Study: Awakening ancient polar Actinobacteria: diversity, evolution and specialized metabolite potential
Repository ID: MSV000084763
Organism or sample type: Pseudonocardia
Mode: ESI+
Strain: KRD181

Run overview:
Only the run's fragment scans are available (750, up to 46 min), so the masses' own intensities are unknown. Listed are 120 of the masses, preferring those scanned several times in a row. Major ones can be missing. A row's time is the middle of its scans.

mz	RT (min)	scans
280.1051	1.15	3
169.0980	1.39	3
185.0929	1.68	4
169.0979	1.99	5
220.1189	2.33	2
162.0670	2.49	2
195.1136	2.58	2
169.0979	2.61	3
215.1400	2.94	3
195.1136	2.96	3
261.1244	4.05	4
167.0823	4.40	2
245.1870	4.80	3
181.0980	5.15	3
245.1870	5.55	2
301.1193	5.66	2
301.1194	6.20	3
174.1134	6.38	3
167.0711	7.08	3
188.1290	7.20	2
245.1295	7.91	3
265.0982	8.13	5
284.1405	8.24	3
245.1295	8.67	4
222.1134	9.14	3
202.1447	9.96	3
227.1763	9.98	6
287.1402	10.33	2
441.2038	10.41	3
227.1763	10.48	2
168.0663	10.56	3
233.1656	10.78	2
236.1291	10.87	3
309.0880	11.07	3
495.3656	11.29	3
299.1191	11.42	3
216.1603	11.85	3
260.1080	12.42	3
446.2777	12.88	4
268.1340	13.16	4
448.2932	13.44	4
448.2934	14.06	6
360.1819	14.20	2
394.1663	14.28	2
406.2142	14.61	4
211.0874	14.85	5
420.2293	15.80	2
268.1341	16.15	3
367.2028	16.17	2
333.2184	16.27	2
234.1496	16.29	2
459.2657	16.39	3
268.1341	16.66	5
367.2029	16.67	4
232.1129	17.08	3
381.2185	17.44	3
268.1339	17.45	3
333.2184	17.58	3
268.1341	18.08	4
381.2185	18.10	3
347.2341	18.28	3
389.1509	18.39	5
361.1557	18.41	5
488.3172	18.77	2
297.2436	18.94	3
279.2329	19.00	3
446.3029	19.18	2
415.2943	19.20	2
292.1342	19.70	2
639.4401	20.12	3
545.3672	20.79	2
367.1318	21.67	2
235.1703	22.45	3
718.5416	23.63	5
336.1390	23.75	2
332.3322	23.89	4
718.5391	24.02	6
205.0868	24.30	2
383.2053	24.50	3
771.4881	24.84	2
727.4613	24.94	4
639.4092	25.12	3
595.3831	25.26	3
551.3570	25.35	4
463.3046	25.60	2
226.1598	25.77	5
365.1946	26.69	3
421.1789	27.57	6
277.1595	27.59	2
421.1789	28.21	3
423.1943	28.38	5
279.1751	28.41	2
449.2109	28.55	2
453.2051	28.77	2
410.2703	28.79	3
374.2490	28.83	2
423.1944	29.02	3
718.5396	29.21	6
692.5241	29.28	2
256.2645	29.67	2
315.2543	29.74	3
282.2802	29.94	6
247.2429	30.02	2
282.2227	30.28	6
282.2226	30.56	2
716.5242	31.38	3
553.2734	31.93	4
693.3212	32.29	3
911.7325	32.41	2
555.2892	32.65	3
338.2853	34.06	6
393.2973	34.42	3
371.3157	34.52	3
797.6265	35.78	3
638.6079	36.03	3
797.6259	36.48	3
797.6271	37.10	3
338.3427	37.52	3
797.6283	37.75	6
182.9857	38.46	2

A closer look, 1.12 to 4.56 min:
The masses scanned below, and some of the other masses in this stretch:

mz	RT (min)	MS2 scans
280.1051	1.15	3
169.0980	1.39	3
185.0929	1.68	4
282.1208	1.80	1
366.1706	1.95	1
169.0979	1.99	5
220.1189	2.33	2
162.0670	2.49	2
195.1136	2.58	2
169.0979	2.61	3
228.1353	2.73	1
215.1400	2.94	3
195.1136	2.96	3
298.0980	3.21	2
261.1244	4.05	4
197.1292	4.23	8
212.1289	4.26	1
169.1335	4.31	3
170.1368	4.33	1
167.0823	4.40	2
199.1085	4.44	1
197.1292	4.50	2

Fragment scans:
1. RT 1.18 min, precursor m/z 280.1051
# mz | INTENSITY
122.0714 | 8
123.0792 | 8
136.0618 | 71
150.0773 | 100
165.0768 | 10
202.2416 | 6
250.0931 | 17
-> Composition C11H14N5O4+; not identified further. (p = 0.97).
Peak assignments:
  122.0714 = C6H8N3+
  136.0618 = C5H6N5+
  165.0768 = C7H9N4O+
  250.0931 = C10H12N5O3+

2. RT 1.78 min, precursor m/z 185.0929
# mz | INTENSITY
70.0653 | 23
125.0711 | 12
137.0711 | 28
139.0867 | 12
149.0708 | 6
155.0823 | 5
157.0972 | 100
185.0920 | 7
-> Ion C8H13N2O3+, likely [M+H]+ of C8H12N2O3; structure open. (p = 0.77).
Candidates for C8H12N2O3 [M+H]+, with the chance of each:
  O=C1NC(CO)C(=O)N2CCCC12, p=0.38
  O=C1C(CO)NC(=O)N2CCCC12, p=0.04
  S,R,R-cyclo(Ala, OHPro), CC1N=C(O)C2CC(O)CN2C1=O, p=0.03
  something else, p=0.55
Peak assignments:
  70.0653 = C4H8N+
  125.0711 = C6H9N2O+
  137.0711 = C7H9N2O+
  139.0867 = C7H11N2O+
  149.0708 = C8H9N2O+
  155.0823 = C7H11N2O2+
  157.0972 = C7H13N2O2+
  185.0920 = C8H13N2O3+ precursor

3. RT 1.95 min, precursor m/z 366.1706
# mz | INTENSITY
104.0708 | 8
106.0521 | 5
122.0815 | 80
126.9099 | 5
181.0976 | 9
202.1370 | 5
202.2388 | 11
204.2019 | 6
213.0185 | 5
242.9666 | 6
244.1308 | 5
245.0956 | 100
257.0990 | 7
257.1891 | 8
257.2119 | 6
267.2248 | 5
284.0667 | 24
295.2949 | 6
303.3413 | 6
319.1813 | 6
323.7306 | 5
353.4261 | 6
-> Tentative formulas, best first: C22H24NO4+, score 0.15. Low-mass fragments fit 122.0815 C4H12NO3+, 104.0708 C4H10NO2+.

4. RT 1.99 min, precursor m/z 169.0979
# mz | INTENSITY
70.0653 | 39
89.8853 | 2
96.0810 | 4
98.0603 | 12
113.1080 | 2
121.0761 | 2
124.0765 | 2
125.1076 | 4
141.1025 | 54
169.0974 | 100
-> Composition C8H13N2O2+; not identified further. (p = 1.00).
Peak assignments:
  70.0653 = C4H8N+
  96.0810 = C6H10N+
  98.0603 = C5H8NO+
  124.0765 = C7H10NO+
  125.1076 = C7H13N2+
  141.1025 = C7H13N2O+
  169.0974 = C8H13N2O2+ precursor

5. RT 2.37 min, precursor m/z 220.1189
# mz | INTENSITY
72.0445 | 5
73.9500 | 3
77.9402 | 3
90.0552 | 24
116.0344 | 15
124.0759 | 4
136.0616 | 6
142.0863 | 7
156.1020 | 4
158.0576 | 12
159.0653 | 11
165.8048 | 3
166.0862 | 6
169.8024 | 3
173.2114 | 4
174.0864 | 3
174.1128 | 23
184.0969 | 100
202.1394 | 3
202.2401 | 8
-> Formula C9H17NO5, ion [M+H]+. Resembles pantothenic acid (CC(C)(CO)C(O)C(=O)NCCC(=O)O) but not peak for peak; possibly an isomer.
Peak assignments:
  72.0445 = C3H6NO+
  90.0552 = C3H8NO2+
  116.0344 = C4H6NO3+
  156.1020 = C8H14NO2+
  166.0862 = C9H12NO2+
  174.1128 = C8H16NO3+
  184.0969 = C9H14NO3+

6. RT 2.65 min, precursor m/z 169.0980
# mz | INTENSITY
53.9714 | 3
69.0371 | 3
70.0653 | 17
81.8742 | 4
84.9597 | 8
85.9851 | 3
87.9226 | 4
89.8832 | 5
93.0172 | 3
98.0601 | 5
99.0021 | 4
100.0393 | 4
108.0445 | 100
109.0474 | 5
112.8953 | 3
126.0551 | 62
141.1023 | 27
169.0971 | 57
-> Ion C8H13N2O2+, likely [M+H]+ of C8H12N2O2; structure open. (p = 0.88).
Peak assignments:
  70.0653 = C4H8N+
  98.0601 = C5H8NO+
  100.0393 = C4H6NO2+
  108.0445 = C6H6NO+
  126.0551 = C6H8NO2+
  141.1023 = C7H13N2O+
  169.0971 = C8H13N2O2+ precursor

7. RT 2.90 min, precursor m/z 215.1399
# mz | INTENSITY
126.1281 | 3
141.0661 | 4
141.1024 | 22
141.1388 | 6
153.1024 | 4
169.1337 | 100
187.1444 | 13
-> Best ion formula, uncertain: C10H19N2O3+. (p = 0.68).
Candidates for C10H18N2O3 [M+H]+, with the chance of each:
  Dethiobiotin, CC1NC(=O)NC1CCCCCC(=O)O, p=0.08
  3-butan-2-yl-6-(1-hydroxyethyl)piperazine-2,5-dione, CCC(C)C1NC(=O)C(C(C)O)NC1=O (in silico), p=0.06
  CC(C)CC1NC(=O)C(C(C)O)NC1=O, p=0.04
  something else, p=0.82
Peak assignments:
  141.0661 = C6H9N2O2+
  141.1024 = C7H13N2O+
  141.1388 = C8H17N2+
  153.1024 = C8H13N2O+
  169.1337 = C9H17N2O+
  187.1444 = C9H19N2O2+

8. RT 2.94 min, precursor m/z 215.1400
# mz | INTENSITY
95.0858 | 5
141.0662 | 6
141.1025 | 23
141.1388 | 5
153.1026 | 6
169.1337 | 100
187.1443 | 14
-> Best ion formula, uncertain: C10H19N2O3+. (p = 0.68).
Candidates for C10H18N2O3 [M+H]+, with the chance of each:
  Dethiobiotin, CC1NC(=O)NC1CCCCCC(=O)O, p=0.08
  3-butan-2-yl-6-(1-hydroxyethyl)piperazine-2,5-dione, CCC(C)C1NC(=O)C(C(C)O)NC1=O (in silico), p=0.06
  CC(C)CC1NC(=O)C(C(C)O)NC1=O, p=0.04
  something else, p=0.82
Peak assignments:
  95.0858 = C7H11+
  141.0662 = C6H9N2O2+
  141.1025 = C7H13N2O+
  141.1388 = C8H17N2+
  153.1026 = C8H13N2O+
  169.1337 = C9H17N2O+
  187.1443 = C9H19N2O2+

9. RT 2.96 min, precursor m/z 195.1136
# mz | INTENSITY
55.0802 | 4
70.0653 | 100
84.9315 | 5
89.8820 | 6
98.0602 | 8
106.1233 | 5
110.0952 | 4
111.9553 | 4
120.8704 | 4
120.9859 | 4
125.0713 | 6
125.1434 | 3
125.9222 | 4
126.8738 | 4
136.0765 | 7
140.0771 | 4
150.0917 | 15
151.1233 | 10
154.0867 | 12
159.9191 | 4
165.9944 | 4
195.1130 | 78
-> [M+H]+ of C10H14N2O2; a weak lead is O=C1C2CCCN2C(=O)C2CCCN12 or something close to it. This scan alone may not settle the call. (p = 0.60).
Peak assignments:
  70.0653 = C4H8N+
  98.0602 = C5H8NO+
  125.0713 = C6H9N2O+
  136.0765 = C8H10NO+
  150.0917 = C9H12NO+
  151.1233 = C9H15N2+
  154.0867 = C8H12NO2+
  195.1130 = C10H15N2O2+ precursor

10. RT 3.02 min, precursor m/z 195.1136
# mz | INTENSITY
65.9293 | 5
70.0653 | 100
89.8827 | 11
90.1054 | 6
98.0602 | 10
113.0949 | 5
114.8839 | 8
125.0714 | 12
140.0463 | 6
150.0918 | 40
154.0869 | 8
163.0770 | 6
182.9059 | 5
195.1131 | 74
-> [M+H]+ of C10H14N2O2; a weak lead is O=C1C2CCCN2C(=O)C2CCCN12 or something close to it. (p = 0.66).
Peak assignments:
  70.0653 = C4H8N+
  98.0602 = C5H8NO+
  125.0714 = C6H9N2O+
  150.0918 = C9H12NO+
  154.0869 = C8H12NO2+
  195.1131 = C10H15N2O2+ precursor

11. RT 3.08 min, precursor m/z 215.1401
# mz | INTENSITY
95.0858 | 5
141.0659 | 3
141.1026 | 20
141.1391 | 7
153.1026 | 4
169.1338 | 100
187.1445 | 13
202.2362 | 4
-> Best ion formula, uncertain: C10H19N2O3+. (p = 0.68).
Candidates for C10H18N2O3 [M+H]+, with the chance of each:
  Dethiobiotin, CC1NC(=O)NC1CCCCCC(=O)O, p=0.08
  3-butan-2-yl-6-(1-hydroxyethyl)piperazine-2,5-dione, CCC(C)C1NC(=O)C(C(C)O)NC1=O (in silico), p=0.06
  CC(C)CC1NC(=O)C(C(C)O)NC1=O, p=0.04
  something else, p=0.82
Peak assignments:
  95.0858 = C7H11+
  141.1026 = C7H13N2O+
  141.1391 = C8H17N2+
  153.1026 = C8H13N2O+
  169.1338 = C9H17N2O+
  187.1445 = C9H19N2O2+

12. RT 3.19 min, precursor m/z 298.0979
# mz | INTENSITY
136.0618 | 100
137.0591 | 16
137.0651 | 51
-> [M+H]+ of C11H15N5O3S, probably 5'-methylthioadenosine, CSCC1OC(n2cnc3c(N)ncnc32)C(O)C1O. (p = 0.89).
Candidates for C11H15N5O3S [M+H]+, with the chance of each:
  5'-methylthioadenosine, CSCC1OC(n2cnc3c(N)ncnc32)C(O)C1O, p=0.89
  something else, p=0.11
Peak assignments:
  136.0618 = C5H6N5+ protonated adenine
  137.0591 = C8H9O2+

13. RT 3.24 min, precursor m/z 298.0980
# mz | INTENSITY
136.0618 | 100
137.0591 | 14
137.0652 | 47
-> [M+H]+ of C11H15N5O3S, probably 5'-methylthioadenosine, CSCC1OC(n2cnc3c(N)ncnc32)C(O)C1O. (p = 0.90). Likely class: 5'-deoxyribonucleosides.
Candidates for C11H15N5O3S [M+H]+, with the chance of each:
  5'-methylthioadenosine, CSCC1OC(n2cnc3c(N)ncnc32)C(O)C1O, p=0.90
  something else, p=0.10
Peak assignments:
  136.0618 = C5H6N5+ protonated adenine
  137.0591 = C8H9O2+

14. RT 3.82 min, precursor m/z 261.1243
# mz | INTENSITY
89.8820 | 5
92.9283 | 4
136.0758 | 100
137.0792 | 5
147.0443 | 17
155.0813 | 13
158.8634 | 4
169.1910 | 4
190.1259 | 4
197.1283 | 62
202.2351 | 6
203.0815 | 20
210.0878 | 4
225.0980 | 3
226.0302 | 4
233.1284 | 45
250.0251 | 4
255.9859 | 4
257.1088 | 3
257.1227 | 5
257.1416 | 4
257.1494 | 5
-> Ion C14H17N2O3+, likely [M+H]+ of C14H16N2O3; structure open. (p = 0.71).
Candidates for C14H16N2O3 [M+H]+, with the chance of each:
  cyclo(tyrosyl-prolyl), O=C1NC(Cc2ccc(O)cc2)C(=O)N2CCCC12, p=0.15
  something else, p=0.85
Peak assignments:
  136.0758 = C8H10NO+
  147.0443 = C9H7O2+
  155.0813 = C7H11N2O2+
  203.0815 = C11H11N2O2+
  233.1284 = C13H17N2O2+

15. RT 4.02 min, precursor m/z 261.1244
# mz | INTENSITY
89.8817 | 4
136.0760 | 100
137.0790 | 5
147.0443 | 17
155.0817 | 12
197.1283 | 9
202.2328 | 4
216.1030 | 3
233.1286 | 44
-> Ion C14H17N2O3+, likely [M+H]+ of C14H16N2O3; structure open. (p = 0.72).
Candidates for C14H16N2O3 [M+H]+, with the chance of each:
  cyclo(tyrosyl-prolyl), O=C1NC(Cc2ccc(O)cc2)C(=O)N2CCCC12, p=0.15
  something else, p=0.85
Peak assignments:
  136.0760 = C8H10NO+
  147.0443 = C9H7O2+
  155.0817 = C7H11N2O2+
  233.1286 = C13H17N2O2+

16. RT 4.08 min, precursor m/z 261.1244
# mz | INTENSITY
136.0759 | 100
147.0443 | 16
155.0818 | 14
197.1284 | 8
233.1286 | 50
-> Ion C14H17N2O3+, likely [M+H]+ of C14H16N2O3; structure open. (p = 0.73).
Candidates for C14H16N2O3 [M+H]+, with the chance of each:
  cyclo(tyrosyl-prolyl), O=C1NC(Cc2ccc(O)cc2)C(=O)N2CCCC12, p=0.16
  something else, p=0.84
Peak assignments:
  136.0759 = C8H10NO+
  147.0443 = C9H7O2+
  155.0818 = C7H11N2O2+
  233.1286 = C13H17N2O2+

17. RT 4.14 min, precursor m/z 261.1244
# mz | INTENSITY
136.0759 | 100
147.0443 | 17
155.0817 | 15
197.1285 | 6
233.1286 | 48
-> Ion C14H17N2O3+, likely [M+H]+ of C14H16N2O3; structure open. (p = 0.74).
Candidates for C14H16N2O3 [M+H]+, with the chance of each:
  cyclo(tyrosyl-prolyl), O=C1NC(Cc2ccc(O)cc2)C(=O)N2CCCC12, p=0.16
  something else, p=0.84
Peak assignments:
  136.0759 = C8H10NO+
  147.0443 = C9H7O2+
  155.0817 = C7H11N2O2+
  233.1286 = C13H17N2O2+

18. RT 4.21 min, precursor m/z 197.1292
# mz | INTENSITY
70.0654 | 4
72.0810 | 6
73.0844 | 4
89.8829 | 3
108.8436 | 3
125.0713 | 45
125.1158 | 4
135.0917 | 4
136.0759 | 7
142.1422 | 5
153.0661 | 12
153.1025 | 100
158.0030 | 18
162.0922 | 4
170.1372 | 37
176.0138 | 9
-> Best ion formula, uncertain: C10H17N2O2+. (p = 0.69).
Peak assignments:
  72.0810 = C4H10N+
  125.0713 = C6H9N2O+
  136.0759 = C8H10NO+
  153.0661 = C7H9N2O2+
  153.1025 = C8H13N2O+

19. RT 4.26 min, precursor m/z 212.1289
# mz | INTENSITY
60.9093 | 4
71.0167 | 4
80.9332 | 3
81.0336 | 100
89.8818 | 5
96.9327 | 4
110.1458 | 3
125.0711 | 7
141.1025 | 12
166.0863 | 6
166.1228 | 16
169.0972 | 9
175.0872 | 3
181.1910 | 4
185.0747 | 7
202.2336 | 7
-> Ion C11H18NO3+, likely [M+H]+ of C11H17NO3; structure open. (p = 0.99).
Peak assignments:
  81.0336 = C5H5O+
  166.0863 = C9H12NO2+
  166.1228 = C10H16NO+

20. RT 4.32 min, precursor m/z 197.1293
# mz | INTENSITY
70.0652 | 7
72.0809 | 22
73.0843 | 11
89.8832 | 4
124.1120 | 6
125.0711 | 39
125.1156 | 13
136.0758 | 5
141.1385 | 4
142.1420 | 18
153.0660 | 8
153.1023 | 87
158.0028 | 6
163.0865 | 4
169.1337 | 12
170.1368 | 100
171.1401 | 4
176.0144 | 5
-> Best ion formula, uncertain: C10H17N2O2+. (p = 0.69).
Peak assignments:
  70.0652 = C4H8N+
  72.0809 = C4H10N+
  124.1120 = C8H14N+
  125.0711 = C6H9N2O+
  136.0758 = C8H10NO+
  153.0660 = C7H9N2O2+
  153.1023 = C8H13N2O+
  163.0865 = C9H11N2O+
  169.1337 = C9H17N2O+

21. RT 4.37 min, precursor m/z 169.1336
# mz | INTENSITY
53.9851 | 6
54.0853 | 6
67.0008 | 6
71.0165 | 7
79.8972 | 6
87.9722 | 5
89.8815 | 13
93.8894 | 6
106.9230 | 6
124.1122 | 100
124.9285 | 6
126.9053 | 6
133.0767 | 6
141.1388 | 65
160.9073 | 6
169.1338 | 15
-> Ion C9H17N2O+, likely [M+H]+ of C9H16N2O; structure open. This scan alone may not settle the call. (p = 0.79).
Peak assignments:
  124.1122 = C8H14N+
  141.1388 = C8H17N2+
  169.1338 = C9H17N2O+ precursor

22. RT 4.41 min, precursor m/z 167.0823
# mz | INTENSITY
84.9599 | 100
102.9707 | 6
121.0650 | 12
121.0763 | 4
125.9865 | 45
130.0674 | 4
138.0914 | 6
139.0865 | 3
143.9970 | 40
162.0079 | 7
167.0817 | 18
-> Best ion formula, uncertain: C8H11N2O2+. This spectrum alone may not be enough to confirm it. Much of the strong signal is not assigned to this ion.

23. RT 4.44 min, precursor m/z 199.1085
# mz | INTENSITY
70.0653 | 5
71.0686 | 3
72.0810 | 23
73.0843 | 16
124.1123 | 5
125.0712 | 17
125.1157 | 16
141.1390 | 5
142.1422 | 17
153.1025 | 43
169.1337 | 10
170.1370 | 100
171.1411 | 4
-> Ion C9H15N2O3+, likely [M+H]+ of C9H14N2O3; structure open. Much of the strong signal is not assigned to this ion.

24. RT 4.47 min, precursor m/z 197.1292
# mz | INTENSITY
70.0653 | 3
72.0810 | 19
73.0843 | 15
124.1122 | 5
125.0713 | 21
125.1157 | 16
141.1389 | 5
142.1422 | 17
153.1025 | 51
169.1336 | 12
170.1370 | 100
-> Best ion formula, uncertain: C10H17N2O2+. Much of the strong signal is not assigned to this ion.

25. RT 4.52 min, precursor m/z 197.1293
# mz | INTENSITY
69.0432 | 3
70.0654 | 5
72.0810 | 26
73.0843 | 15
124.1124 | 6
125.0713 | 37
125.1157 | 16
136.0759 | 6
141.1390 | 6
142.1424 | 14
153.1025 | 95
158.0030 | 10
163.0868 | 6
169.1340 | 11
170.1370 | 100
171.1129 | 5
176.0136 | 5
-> Best ion formula, uncertain: C10H17N2O2+. (p = 0.69).
Peak assignments:
  70.0654 = C4H8N+
  72.0810 = C4H10N+
  124.1124 = C8H14N+
  125.0713 = C6H9N2O+
  136.0759 = C8H10NO+
  141.1390 = C8H17N2+
  153.1025 = C8H13N2O+
  163.0868 = C9H11N2O+
  169.1340 = C9H17N2O+
  171.1129 = C8H15N2O2+

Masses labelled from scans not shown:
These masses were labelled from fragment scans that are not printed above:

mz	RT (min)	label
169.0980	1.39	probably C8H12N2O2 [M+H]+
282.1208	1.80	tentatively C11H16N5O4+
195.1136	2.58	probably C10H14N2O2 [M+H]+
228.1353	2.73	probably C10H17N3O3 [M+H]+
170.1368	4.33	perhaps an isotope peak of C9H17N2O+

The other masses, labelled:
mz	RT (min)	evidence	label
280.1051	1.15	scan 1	C11H14N5O4+
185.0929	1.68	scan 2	probably C8H12N2O3 [M+H]+
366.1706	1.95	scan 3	unlabelled
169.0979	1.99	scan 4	C8H13N2O2+
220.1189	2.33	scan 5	tentatively pantothenic acid or an isomer, C9H17NO5 [M+H]+
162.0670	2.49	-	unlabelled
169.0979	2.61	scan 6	probably C8H12N2O2 [M+H]+
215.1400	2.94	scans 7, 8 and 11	tentatively C10H19N2O3+
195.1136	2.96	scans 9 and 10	tentatively O=C1C2CCCN2C(=O)C2CCCN12 or an isomer, C10H14N2O2 [M+H]+
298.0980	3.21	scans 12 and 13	likely 5'-methylthioadenosine, C11H15N5O3S [M+H]+
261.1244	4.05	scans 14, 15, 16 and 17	probably C14H16N2O3 [M+H]+
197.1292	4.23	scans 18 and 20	tentatively C10H17N2O2+
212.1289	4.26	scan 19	probably C11H17NO3 [M+H]+
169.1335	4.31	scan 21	probably C9H16N2O [M+H]+
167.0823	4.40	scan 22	tentatively C8H11N2O2+ (the spectrum may be mixed)
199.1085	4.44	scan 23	probably C9H14N2O3 [M+H]+ (the spectrum may be mixed)
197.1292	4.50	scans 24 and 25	tentatively C10H17N2O2+ (the spectrum may be mixed)